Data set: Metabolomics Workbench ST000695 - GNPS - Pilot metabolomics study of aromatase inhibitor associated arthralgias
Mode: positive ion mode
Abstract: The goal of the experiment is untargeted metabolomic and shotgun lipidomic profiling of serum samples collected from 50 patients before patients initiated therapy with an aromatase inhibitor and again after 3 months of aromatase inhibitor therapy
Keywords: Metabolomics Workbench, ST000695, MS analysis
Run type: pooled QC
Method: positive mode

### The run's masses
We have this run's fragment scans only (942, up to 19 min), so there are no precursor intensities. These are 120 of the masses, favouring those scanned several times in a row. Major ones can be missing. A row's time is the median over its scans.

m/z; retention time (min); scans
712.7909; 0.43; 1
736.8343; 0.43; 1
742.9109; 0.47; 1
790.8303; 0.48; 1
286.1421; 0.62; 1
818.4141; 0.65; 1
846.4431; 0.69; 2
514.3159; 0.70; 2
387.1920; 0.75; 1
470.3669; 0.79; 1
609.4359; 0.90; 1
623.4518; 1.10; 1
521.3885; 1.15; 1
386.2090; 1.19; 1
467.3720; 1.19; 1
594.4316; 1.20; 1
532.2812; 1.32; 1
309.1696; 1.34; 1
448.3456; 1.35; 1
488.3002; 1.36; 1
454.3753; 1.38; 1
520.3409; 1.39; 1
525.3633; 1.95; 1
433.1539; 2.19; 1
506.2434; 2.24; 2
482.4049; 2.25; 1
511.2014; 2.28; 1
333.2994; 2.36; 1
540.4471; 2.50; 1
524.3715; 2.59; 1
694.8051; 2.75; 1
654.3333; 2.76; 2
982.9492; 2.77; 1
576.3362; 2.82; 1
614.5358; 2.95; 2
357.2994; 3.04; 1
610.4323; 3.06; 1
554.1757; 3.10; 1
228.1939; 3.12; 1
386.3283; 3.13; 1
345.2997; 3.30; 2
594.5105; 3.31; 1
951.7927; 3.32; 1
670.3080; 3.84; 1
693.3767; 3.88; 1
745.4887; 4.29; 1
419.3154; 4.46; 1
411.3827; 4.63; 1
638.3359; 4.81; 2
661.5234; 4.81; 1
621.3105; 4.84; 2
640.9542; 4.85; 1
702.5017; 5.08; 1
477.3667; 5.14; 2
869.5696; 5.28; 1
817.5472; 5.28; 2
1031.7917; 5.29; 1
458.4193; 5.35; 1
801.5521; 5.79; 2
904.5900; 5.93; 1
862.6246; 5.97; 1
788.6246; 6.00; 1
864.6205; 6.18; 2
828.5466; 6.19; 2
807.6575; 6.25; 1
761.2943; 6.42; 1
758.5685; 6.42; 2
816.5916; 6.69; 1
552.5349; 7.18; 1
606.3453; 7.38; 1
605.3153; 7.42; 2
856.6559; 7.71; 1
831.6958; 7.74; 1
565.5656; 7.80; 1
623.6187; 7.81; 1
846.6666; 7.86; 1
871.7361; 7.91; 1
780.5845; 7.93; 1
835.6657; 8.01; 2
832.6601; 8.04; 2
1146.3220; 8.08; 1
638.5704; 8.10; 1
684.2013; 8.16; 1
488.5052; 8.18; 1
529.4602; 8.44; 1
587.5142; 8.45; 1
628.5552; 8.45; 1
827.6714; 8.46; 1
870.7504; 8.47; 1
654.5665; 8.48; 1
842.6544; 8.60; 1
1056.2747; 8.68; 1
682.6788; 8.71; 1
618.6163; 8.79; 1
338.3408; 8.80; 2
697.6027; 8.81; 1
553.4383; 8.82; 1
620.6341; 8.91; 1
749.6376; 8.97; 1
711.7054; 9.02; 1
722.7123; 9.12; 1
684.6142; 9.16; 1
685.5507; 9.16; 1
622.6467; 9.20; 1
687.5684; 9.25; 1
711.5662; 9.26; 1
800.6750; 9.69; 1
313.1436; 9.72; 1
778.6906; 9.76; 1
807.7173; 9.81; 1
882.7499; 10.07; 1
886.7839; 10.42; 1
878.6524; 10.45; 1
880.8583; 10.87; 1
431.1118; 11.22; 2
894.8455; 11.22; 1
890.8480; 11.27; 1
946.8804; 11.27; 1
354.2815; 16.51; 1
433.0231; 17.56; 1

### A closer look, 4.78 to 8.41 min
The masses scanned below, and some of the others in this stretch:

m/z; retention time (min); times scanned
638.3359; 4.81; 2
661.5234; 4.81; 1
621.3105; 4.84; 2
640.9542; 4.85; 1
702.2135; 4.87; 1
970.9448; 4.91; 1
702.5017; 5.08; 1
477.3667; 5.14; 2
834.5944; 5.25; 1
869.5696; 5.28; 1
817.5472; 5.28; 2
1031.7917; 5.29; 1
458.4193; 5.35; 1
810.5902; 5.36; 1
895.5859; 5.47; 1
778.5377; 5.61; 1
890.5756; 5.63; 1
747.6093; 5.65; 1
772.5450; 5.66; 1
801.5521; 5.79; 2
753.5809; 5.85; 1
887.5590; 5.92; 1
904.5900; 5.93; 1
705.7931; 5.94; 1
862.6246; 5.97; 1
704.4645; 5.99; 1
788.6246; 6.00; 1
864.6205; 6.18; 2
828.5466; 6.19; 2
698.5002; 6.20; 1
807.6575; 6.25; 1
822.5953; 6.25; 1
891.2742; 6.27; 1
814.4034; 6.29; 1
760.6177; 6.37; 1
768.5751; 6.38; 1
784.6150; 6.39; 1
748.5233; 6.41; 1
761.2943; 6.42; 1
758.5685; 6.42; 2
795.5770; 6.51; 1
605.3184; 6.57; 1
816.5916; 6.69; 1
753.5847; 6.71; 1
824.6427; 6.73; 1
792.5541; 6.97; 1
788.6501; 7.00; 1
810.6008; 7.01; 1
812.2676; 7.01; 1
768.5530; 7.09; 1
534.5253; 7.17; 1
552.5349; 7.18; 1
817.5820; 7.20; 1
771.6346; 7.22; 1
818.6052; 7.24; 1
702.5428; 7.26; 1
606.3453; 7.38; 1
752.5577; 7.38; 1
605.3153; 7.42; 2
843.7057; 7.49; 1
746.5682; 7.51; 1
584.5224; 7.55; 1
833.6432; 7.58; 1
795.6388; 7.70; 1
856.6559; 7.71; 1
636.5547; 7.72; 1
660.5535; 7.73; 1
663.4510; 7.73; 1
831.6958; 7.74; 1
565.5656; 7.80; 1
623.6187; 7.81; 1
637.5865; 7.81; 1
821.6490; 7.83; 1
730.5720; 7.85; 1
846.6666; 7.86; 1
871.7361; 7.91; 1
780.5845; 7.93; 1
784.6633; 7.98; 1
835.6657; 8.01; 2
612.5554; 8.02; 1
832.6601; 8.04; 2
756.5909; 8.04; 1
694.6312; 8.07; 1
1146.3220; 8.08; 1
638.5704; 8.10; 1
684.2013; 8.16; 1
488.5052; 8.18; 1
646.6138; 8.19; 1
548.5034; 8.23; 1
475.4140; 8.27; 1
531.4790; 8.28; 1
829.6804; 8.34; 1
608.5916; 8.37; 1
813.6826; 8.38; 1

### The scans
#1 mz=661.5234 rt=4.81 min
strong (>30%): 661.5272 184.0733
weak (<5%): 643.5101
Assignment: C36H74N2O6P+; most likely C36H73N2O6P as [M+H]+. No structure assigned. Confidence 0.99.
Peak assignments:
- 661.5272: precursor
- 184.0733: C5H15NO4P+

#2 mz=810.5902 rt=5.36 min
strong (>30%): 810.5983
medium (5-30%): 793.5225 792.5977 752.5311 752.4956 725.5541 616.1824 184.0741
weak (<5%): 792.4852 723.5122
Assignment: Tentative composition C46H83NO8P+. What was isolated is the M+2 isotope of that ion.

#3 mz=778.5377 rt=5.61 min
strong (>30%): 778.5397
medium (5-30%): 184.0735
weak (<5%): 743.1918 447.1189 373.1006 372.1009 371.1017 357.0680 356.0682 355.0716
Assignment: Level 3: PC 36:6 | C44H76NO8P | [M+H]+.
Peak assignments:
- 778.5397: precursor
- 355.0716: C19H16O5P+
- 184.0735: C5H15NO4P+

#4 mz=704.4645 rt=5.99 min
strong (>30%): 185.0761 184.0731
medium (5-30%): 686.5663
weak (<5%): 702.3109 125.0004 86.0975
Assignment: ether phosphatidylcholine; PC O-32:8; C40H66NO7P; [M+H]+.
Peak assignments:
- 184.0731: C5H15NO4P+
- 125.0004: C2H6O4P+

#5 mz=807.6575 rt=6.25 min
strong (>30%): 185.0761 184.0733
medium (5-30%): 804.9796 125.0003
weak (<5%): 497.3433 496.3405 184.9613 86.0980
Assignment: [M+NH4]+ of PC 36:0, C44H88NO8P. Confidence 0.91.
Peak assignments:
- 184.0733: C5H15NO4P+
- 125.0003: C2H6O4P+

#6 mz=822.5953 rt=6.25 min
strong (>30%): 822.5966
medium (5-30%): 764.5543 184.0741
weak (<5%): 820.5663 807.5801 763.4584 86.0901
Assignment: Formula only (level 4): ion C47H85NO8P+; adduct uncertain.
Peak assignments:
- 822.5966: precursor
- 184.0741: C5H15NO4P+

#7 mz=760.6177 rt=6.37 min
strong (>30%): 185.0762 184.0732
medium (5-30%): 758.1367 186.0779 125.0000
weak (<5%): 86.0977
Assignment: ether phosphatidylcholine; PC O-35:1; C43H86NO7P; [M+H]+.
Peak assignments:
- 184.0732: C5H15NO4P+
- 125.0000: C2H6O4P+

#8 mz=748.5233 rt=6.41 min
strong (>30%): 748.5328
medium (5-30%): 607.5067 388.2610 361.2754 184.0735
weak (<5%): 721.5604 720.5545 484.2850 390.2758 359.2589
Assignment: Composition C43H75NO7P+; not identified further. Confidence 1.00.
Peak assignments:
- 748.5328: precursor
- 484.2850: C25H43NO6P+
- 390.2758: C20H41NO4P+
- 388.2610: C20H39NO4P+
- 361.2754: C23H37O3+
- 359.2589: C23H35O3+
- 184.0735: C5H15NO4P+

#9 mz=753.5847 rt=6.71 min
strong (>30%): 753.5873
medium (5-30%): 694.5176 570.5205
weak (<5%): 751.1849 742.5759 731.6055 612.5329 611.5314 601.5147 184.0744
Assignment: [M+Na]+ of SM 36:1;O2, C41H83N2O6P. Confidence 0.94.
Peak assignments:
- 753.5873: precursor
- 694.5176: C38H74NNaO6P+ (loss of C3H9N)

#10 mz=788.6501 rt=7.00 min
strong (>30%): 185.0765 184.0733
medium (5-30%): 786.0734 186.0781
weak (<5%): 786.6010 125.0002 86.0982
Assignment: [M+H]+ of PC O-37:1, C45H90NO7P (rule-based lipid annotation). Sum composition; the individual chains are not resolved.
Peak assignments:
- 184.0733: C5H15NO4P+
- 125.0002: C2H6O4P+

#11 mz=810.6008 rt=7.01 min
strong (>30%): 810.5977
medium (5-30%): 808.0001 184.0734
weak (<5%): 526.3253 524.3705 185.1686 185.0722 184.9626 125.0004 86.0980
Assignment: [M+H]+ of PC 38:4, C46H84NO8P (rule-based lipid annotation).
Peak assignments:
- 810.5977: precursor
- 524.3705: C26H55NO7P+
- 184.0734: C5H15NO4P+
- 125.0004: C2H6O4P+

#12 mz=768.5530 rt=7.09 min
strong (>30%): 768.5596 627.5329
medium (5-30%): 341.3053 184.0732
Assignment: Composition C43H79NO8P+; not identified further. Confidence 0.99.
Peak assignments:
- 768.5596: precursor
- 627.5329: C41H71O4+
- 341.3053: C21H41O3+
- 184.0732: C5H15NO4P+

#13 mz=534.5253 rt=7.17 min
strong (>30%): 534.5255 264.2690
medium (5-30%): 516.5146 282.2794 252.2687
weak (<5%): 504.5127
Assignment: Composition C35H68NO2+; not identified further. Confidence 1.00. Likely class: Sphingolipids.
Peak assignments:
- 534.5255: precursor
- 516.5146: C35H66NO+ (loss of H2O)
- 282.2794: C18H36NO+
- 264.2690: C18H34N+
- 252.2687: C17H34N+

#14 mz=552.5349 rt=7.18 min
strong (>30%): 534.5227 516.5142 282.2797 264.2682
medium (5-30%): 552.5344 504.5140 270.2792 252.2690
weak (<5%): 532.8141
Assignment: Cer 18:1;O2/17:0, C35H69NO3, [M+H]+; ceramide by its class-specific fragments. Double-bond positions are not determined.
Peak assignments:
- 552.5344: precursor
- 534.5227: C35H68NO2+ (loss of H2O)
- 516.5142: C35H66NO+ (loss of 2 H2O)
- 504.5140: C34H66NO+ (loss of CH4O2)
- 282.2797: C18H36NO+
- 270.2792: C17H36NO+
- 264.2682: C18H34N+
- 252.2690: C17H34N+

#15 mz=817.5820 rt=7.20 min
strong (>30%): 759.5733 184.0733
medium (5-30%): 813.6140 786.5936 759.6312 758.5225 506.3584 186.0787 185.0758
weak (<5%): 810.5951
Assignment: A weak lead: PE O-40:7, C45H78NO7P, [M+CH3CN+H]+. Another ion of the same compound would help confirm this. Confidence 0.53.
Peak assignments:
- 759.5733: C46H80O6P+ (loss of CH2N2O)
- 758.5225: C45H75O7P+•
- 184.0733: C5H15NO4P+

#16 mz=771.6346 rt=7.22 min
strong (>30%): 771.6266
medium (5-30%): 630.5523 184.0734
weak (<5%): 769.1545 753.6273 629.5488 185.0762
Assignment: [M+H]+ of SM 39:2;O2, C44H87N2O6P (rule-based lipid annotation).
Peak assignments:
- 184.0734: C5H15NO4P+

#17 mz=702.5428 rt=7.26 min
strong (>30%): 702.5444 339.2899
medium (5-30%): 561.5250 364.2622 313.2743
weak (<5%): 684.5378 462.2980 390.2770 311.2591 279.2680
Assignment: C39H77NO7P+; most likely C39H76NO7P as [M+H]+. No structure assigned. Confidence 1.00.
Peak assignments:
- 702.5444: precursor
- 684.5378: C39H75NO6P+ (loss of H2O)
- 561.5250: C37H69O3+
- 462.2980: C23H45NO6P+
- 390.2770: C20H41NO4P+
- 339.2899: C21H39O3+
- 313.2743: C19H37O3+
- 311.2591: C19H35O3+
- 279.2680: C19H35O+

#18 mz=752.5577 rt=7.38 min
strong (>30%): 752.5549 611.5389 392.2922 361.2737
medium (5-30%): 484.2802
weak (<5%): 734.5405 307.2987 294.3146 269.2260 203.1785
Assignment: PE O-38:5, C43H78NO7P, [M+H]+ (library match).
Peak assignments:
- 752.5549: precursor
- 392.2922: C20H43NO4P+
- 361.2737: C23H37O3+
- 307.2987: C21H39O+
- 294.3146: C20H40N+
- 269.2260: C20H29+

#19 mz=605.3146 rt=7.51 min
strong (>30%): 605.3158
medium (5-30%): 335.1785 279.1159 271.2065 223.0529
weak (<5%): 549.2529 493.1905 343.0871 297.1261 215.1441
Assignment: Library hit: Bis (2,4-di-tert-butylphenyl) pentaerythritol diphosphite; C33H50O6P2; [M+H]+; CC(C)(C)c1ccc(OP2OCC3(CO2)COP(Oc2ccc(C(C)(C)C)cc2C(C)(C)C)OC3)c(C(C)(C)C)c1.
Peak assignments:
- 605.3158: precursor
- 335.1785: C19H28O3P+
- 271.2065: C19H27O+
- 223.0529: C11H12O3P+
- 215.1441: C15H19O+

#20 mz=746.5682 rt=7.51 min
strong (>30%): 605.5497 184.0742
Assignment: Composition C41H81NO8P+; not identified further. Confidence 0.97.
Peak assignments:
- 605.5497: C39H73O4+
- 184.0742: C5H15NO4P+

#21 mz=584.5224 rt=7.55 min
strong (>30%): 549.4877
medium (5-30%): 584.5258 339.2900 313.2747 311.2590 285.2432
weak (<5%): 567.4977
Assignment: C35H70NO5+; most likely C35H66O5 as [M+NH4]+. No structure assigned. Confidence 1.00. Likely class: Glycerolipids.
Peak assignments:
- 584.5258: precursor
- 549.4877: C35H65O4+ (loss of H2O + NH3)
- 339.2900: C21H39O3+
- 313.2747: C19H37O3+
- 311.2590: C19H35O3+
- 285.2432: C17H33O3+

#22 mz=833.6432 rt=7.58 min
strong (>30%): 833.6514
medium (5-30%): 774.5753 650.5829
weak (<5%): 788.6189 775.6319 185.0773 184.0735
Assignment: [M+Na]+ of SM 42:3;O2, C47H91N2O6P. Confidence 0.95.
Peak assignments:
- 833.6514: precursor
- 775.6319: C46H89NaO5P+ (loss of CH2N2O)
- 774.5753: C44H82NNaO6P+ (loss of C3H9N)

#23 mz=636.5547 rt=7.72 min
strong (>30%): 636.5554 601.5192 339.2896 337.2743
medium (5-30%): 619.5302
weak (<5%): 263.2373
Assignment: [M+NH4]+ of DG 18:1_18:2, C39H70O5 (rule-based lipid annotation).
Peak assignments:
- 636.5554: precursor
- 619.5302: C39H71O5+ (loss of NH3)
- 601.5192: C39H69O4+ (loss of H2O + NH3)
- 339.2896: C21H39O3+
- 337.2743: C21H37O3+

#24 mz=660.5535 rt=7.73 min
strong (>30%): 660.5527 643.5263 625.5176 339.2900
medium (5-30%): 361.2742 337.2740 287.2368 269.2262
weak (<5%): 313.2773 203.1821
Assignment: diacylglycerol; DG 18:1_20:4; C41H70O5; [M+NH4]+.
Peak assignments:
- 660.5527: precursor
- 625.5176: C41H69O4+ (loss of H2O + NH3)
- 361.2742: C23H37O3+
- 339.2900: C21H39O3+
- 337.2740: C21H37O3+
- 287.2368: C20H31O+
- 269.2262: C20H29+

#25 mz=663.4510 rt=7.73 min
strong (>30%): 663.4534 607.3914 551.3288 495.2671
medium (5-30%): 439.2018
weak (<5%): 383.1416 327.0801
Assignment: Neutral formula C42H63O4P ([M+H]+); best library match Tris(2,4-di-tert-butylphenyl)phosphate, SMILES CC(C)(C)c1ccc(OP(=O)(Oc2ccc(C(C)(C)C)cc2C(C)(C)C)Oc2ccc(C(C)(C)C)cc2C(C)(C)C)c(C(C)(C)C)c1.
Peak assignments:
- 663.4534: precursor
- 607.3914: C38H56O4P+ (loss of C4H8)
- 551.3288: C34H48O4P+
- 495.2671: C30H40O4P+
- 439.2018: C26H32O4P+
- 383.1416: C22H24O4P+

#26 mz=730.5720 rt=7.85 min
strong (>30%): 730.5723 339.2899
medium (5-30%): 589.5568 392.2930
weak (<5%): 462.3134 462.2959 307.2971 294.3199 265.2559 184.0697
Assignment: Composition C41H81NO7P+; not identified further. Confidence 1.00.
Peak assignments:
- 730.5723: precursor
- 589.5568: C39H73O3+
- 392.2930: C20H43NO4P+
- 339.2899: C21H39O3+

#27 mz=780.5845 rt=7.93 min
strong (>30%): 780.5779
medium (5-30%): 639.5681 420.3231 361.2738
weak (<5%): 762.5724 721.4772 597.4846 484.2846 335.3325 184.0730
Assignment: Precursor ion composition C45H83NO7P+; no structure assigned.
Peak assignments:
- 597.4846: C32H70O7P+
- 484.2846: C25H43NO6P+
- 420.3231: C22H47NO4P+
- 361.2738: C23H37O3+
- 335.3325: C23H43O+
- 184.0730: C5H15NO4P+

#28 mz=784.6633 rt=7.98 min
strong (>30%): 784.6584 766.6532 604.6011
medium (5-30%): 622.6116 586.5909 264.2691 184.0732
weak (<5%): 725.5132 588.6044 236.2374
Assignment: C46H90NO8+; most likely C46H89NO8 as [M+H]+. No structure assigned. Confidence 1.00.
Peak assignments:
- 766.6532: C46H88NO7+ (loss of H2O)
- 622.6116: C40H80NO3+
- 604.6011: C40H78NO2+
- 586.5909: C40H76NO+
- 264.2691: C18H34N+

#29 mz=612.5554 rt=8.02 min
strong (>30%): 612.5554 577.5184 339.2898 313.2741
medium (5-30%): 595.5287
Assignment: Lipid: DG 16:0_18:1 (C37H70O5, [M+NH4]+). Chain lengths come from the fragments; sn-positions and double-bond positions are open.
Peak assignments:
- 612.5554: precursor
- 595.5287: C37H71O5+ (loss of NH3)
- 577.5184: C37H69O4+ (loss of H2O + NH3)
- 339.2898: C21H39O3+
- 313.2741: C19H37O3+

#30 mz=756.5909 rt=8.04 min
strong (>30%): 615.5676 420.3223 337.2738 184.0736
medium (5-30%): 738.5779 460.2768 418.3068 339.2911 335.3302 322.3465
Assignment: Composition C43H83NO7P+; not identified further. Confidence 1.00.
Peak assignments:
- 738.5779: C43H81NO6P+ (loss of H2O)
- 420.3223: C22H47NO4P+
- 418.3068: C22H45NO4P+
- 339.2911: C21H39O3+
- 337.2738: C21H37O3+
- 335.3302: C23H43O+
- 322.3465: C22H44N+
- 184.0736: C5H15NO4P+

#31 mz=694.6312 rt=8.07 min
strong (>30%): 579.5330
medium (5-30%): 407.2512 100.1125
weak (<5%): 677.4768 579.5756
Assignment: Tentative composition C43H84NO5+. Confidence 0.70.
Peak assignments:
- 579.5330: C37H71O4+
- 100.1125: C6H14N+

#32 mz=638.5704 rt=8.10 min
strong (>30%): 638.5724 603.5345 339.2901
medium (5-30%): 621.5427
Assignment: C39H76NO5+; most likely C39H72O5 as [M+NH4]+. No structure assigned. Confidence 1.00. Likely class: Glycerolipids.
Peak assignments:
- 638.5724: precursor
- 603.5345: C39H71O4+ (loss of H2O + NH3)
- 339.2901: C21H39O3+

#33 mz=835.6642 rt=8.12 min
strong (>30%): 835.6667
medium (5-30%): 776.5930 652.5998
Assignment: [M+Na]+ of SM 42:2;O2, C47H93N2O6P. Confidence 0.95.
Peak assignments:
- 835.6667: precursor
- 776.5930: C44H84NNaO6P+ (loss of C3H9N)

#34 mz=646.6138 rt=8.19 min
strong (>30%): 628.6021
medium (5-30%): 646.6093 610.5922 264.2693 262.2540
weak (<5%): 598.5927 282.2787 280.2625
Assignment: C42H80NO3+; most likely C42H79NO3 as [M+H]+. No structure assigned. Confidence 0.99.
Peak assignments:
- 646.6093: precursor
- 628.6021: C42H78NO2+ (loss of H2O)
- 610.5922: C42H76NO+ (loss of 2 H2O)
- 280.2625: C18H34NO+
- 264.2693: C18H34N+
- 262.2540: C18H32N+

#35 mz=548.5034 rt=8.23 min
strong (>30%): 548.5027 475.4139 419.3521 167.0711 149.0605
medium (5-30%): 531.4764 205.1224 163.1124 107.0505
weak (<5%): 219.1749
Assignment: Composition C35H66NO3+; not identified further. Confidence 1.00.
Peak assignments:
- 548.5027: precursor
- 531.4764: C35H63O3+ (loss of NH3)
- 475.4139: C31H55O3+ (loss of C4H11N)
- 419.3521: C27H47O3+
- 219.1749: C15H23O+
- 205.1224: C13H17O2+
- 167.0711: C9H11O3+
- 163.1124: C11H15O+
- 149.0605: C9H9O2+
- 107.0505: C7H7O+

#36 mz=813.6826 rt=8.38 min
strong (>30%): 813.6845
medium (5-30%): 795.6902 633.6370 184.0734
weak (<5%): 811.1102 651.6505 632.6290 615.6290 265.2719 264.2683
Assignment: Fragments are those of a sphingomyelin. Mass fits SM 42:2;O2, C47H93N2O6P, as [M+H]+.
Peak assignments:
- 813.6845: precursor
- 651.6505: C46H83O+
- 633.6370: C46H81+
- 264.2683: C18H34N+
- 184.0734: C5H15NO4P+

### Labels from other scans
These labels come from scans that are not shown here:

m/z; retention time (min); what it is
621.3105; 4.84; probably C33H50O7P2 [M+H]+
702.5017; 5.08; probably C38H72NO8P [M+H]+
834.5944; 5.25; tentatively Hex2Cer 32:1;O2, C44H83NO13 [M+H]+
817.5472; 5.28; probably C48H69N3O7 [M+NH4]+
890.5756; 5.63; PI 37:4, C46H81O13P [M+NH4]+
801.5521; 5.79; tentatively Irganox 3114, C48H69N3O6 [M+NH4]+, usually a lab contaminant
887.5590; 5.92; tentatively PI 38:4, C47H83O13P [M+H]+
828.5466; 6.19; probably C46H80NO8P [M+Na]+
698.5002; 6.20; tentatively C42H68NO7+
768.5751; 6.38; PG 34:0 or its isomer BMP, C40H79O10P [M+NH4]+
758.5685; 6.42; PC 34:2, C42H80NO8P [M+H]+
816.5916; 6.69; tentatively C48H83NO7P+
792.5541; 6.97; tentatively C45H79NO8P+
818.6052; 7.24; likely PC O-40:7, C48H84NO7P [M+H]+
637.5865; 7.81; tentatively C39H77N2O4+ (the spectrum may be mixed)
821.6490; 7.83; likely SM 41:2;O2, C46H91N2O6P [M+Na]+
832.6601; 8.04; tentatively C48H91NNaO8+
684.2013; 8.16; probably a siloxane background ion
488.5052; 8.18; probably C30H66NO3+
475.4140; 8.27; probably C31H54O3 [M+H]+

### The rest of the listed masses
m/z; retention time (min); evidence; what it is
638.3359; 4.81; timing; probably [M+NH4]+ of the molecule that gives 621.3105 (C33H50O7P2)
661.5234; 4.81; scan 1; probably C36H73N2O6P [M+H]+
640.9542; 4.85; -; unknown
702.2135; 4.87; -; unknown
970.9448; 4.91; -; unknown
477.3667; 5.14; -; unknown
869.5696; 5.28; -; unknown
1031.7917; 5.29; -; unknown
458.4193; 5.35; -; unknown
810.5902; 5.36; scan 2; perhaps an isotope peak of C46H83NO8P+
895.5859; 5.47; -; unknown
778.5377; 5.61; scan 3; PC 36:6, C44H76NO8P [M+H]+
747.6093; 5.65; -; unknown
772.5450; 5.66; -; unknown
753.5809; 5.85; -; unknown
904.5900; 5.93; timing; probably [M+NH4]+ of the molecule that gives 887.5590 (tentatively PI 38:4)
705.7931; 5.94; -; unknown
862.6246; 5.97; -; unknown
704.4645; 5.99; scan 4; PC O-32:8, C40H66NO7P [M+H]+
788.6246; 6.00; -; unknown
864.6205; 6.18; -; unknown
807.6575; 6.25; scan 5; PC 36:0, C44H88NO8P [M+NH4]+
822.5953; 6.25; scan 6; C47H85NO8P+
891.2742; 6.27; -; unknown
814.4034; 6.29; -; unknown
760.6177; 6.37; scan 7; PC O-35:1, C43H86NO7P [M+H]+
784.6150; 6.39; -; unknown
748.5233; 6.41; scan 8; C43H75NO7P+
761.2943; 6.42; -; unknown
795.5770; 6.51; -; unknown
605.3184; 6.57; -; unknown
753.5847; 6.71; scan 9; SM 36:1;O2, C41H83N2O6P [M+Na]+
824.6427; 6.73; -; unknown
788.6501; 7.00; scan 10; PC O-37:1, C45H90NO7P [M+H]+
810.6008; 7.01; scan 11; PC 38:4, C46H84NO8P [M+H]+
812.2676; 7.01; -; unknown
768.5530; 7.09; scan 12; C43H79NO8P+
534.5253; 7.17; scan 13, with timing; probably [M+H-H2O]+ of the molecule that gives 552.5349 (Cer 18:1;O2/17:0)
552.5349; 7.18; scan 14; Cer 18:1;O2/17:0, C35H69NO3 [M+H]+
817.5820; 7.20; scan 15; tentatively PE O-40:7, C45H78NO7P [M+CH3CN+H]+
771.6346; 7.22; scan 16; SM 39:2;O2, C44H87N2O6P [M+H]+
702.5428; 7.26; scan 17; probably C39H76NO7P [M+H]+
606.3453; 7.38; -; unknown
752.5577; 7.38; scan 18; putatively PE O-38:5, C43H78NO7P [M+H]+
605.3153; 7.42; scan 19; putatively Bis (2,4-di-tert-butylphenyl) pentaerythritol diphosphite, C33H50O6P2 [M+H]+, usually a lab contaminant
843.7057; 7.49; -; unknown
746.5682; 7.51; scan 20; C41H81NO8P+
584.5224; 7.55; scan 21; probably C35H66O5 [M+NH4]+
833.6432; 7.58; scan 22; SM 42:3;O2, C47H91N2O6P [M+Na]+
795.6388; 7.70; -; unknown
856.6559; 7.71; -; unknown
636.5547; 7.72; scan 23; DG 18:1_18:2, C39H70O5 [M+NH4]+
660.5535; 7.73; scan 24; DG 18:1_20:4, C41H70O5 [M+NH4]+
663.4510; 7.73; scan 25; putatively Tris(2,4-di-tert-butylphenyl)phosphate, C42H63O4P [M+H]+, usually a lab contaminant
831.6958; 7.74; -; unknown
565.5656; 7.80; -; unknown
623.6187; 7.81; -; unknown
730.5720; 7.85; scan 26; C41H81NO7P+
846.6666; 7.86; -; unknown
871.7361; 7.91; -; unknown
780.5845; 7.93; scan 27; C45H83NO7P+
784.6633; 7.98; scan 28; probably C46H89NO8 [M+H]+
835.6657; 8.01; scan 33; SM 42:2;O2, C47H93N2O6P [M+Na]+
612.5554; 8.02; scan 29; DG 16:0_18:1, C37H70O5 [M+NH4]+
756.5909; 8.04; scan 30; C43H83NO7P+
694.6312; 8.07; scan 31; tentatively C43H84NO5+
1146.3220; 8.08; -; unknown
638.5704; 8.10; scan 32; probably C39H72O5 [M+NH4]+
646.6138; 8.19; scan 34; probably C42H79NO3 [M+H]+
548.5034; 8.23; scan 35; C35H66NO3+
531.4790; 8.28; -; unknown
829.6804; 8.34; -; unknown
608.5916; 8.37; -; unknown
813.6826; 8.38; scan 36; SM 42:2;O2, C47H93N2O6P [M+H]+

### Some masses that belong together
- At 4.84 min, 2 masses probably come from one molecule, C33H50O7P2: 621.3105 [M+H]+ and 638.3359 [M+NH4]+.
- At 5.92 min, 2 masses probably come from one molecule, tentatively PI 38:4 (C47H83O13P): 887.5590 [M+H]+ and 904.5900 [M+NH4]+.
- At 7.18 min, 2 masses probably come from one molecule, Cer 18:1;O2/17:0 (C35H69NO3): 552.5349 [M+H]+ and 534.5253 [M+H-H2O]+.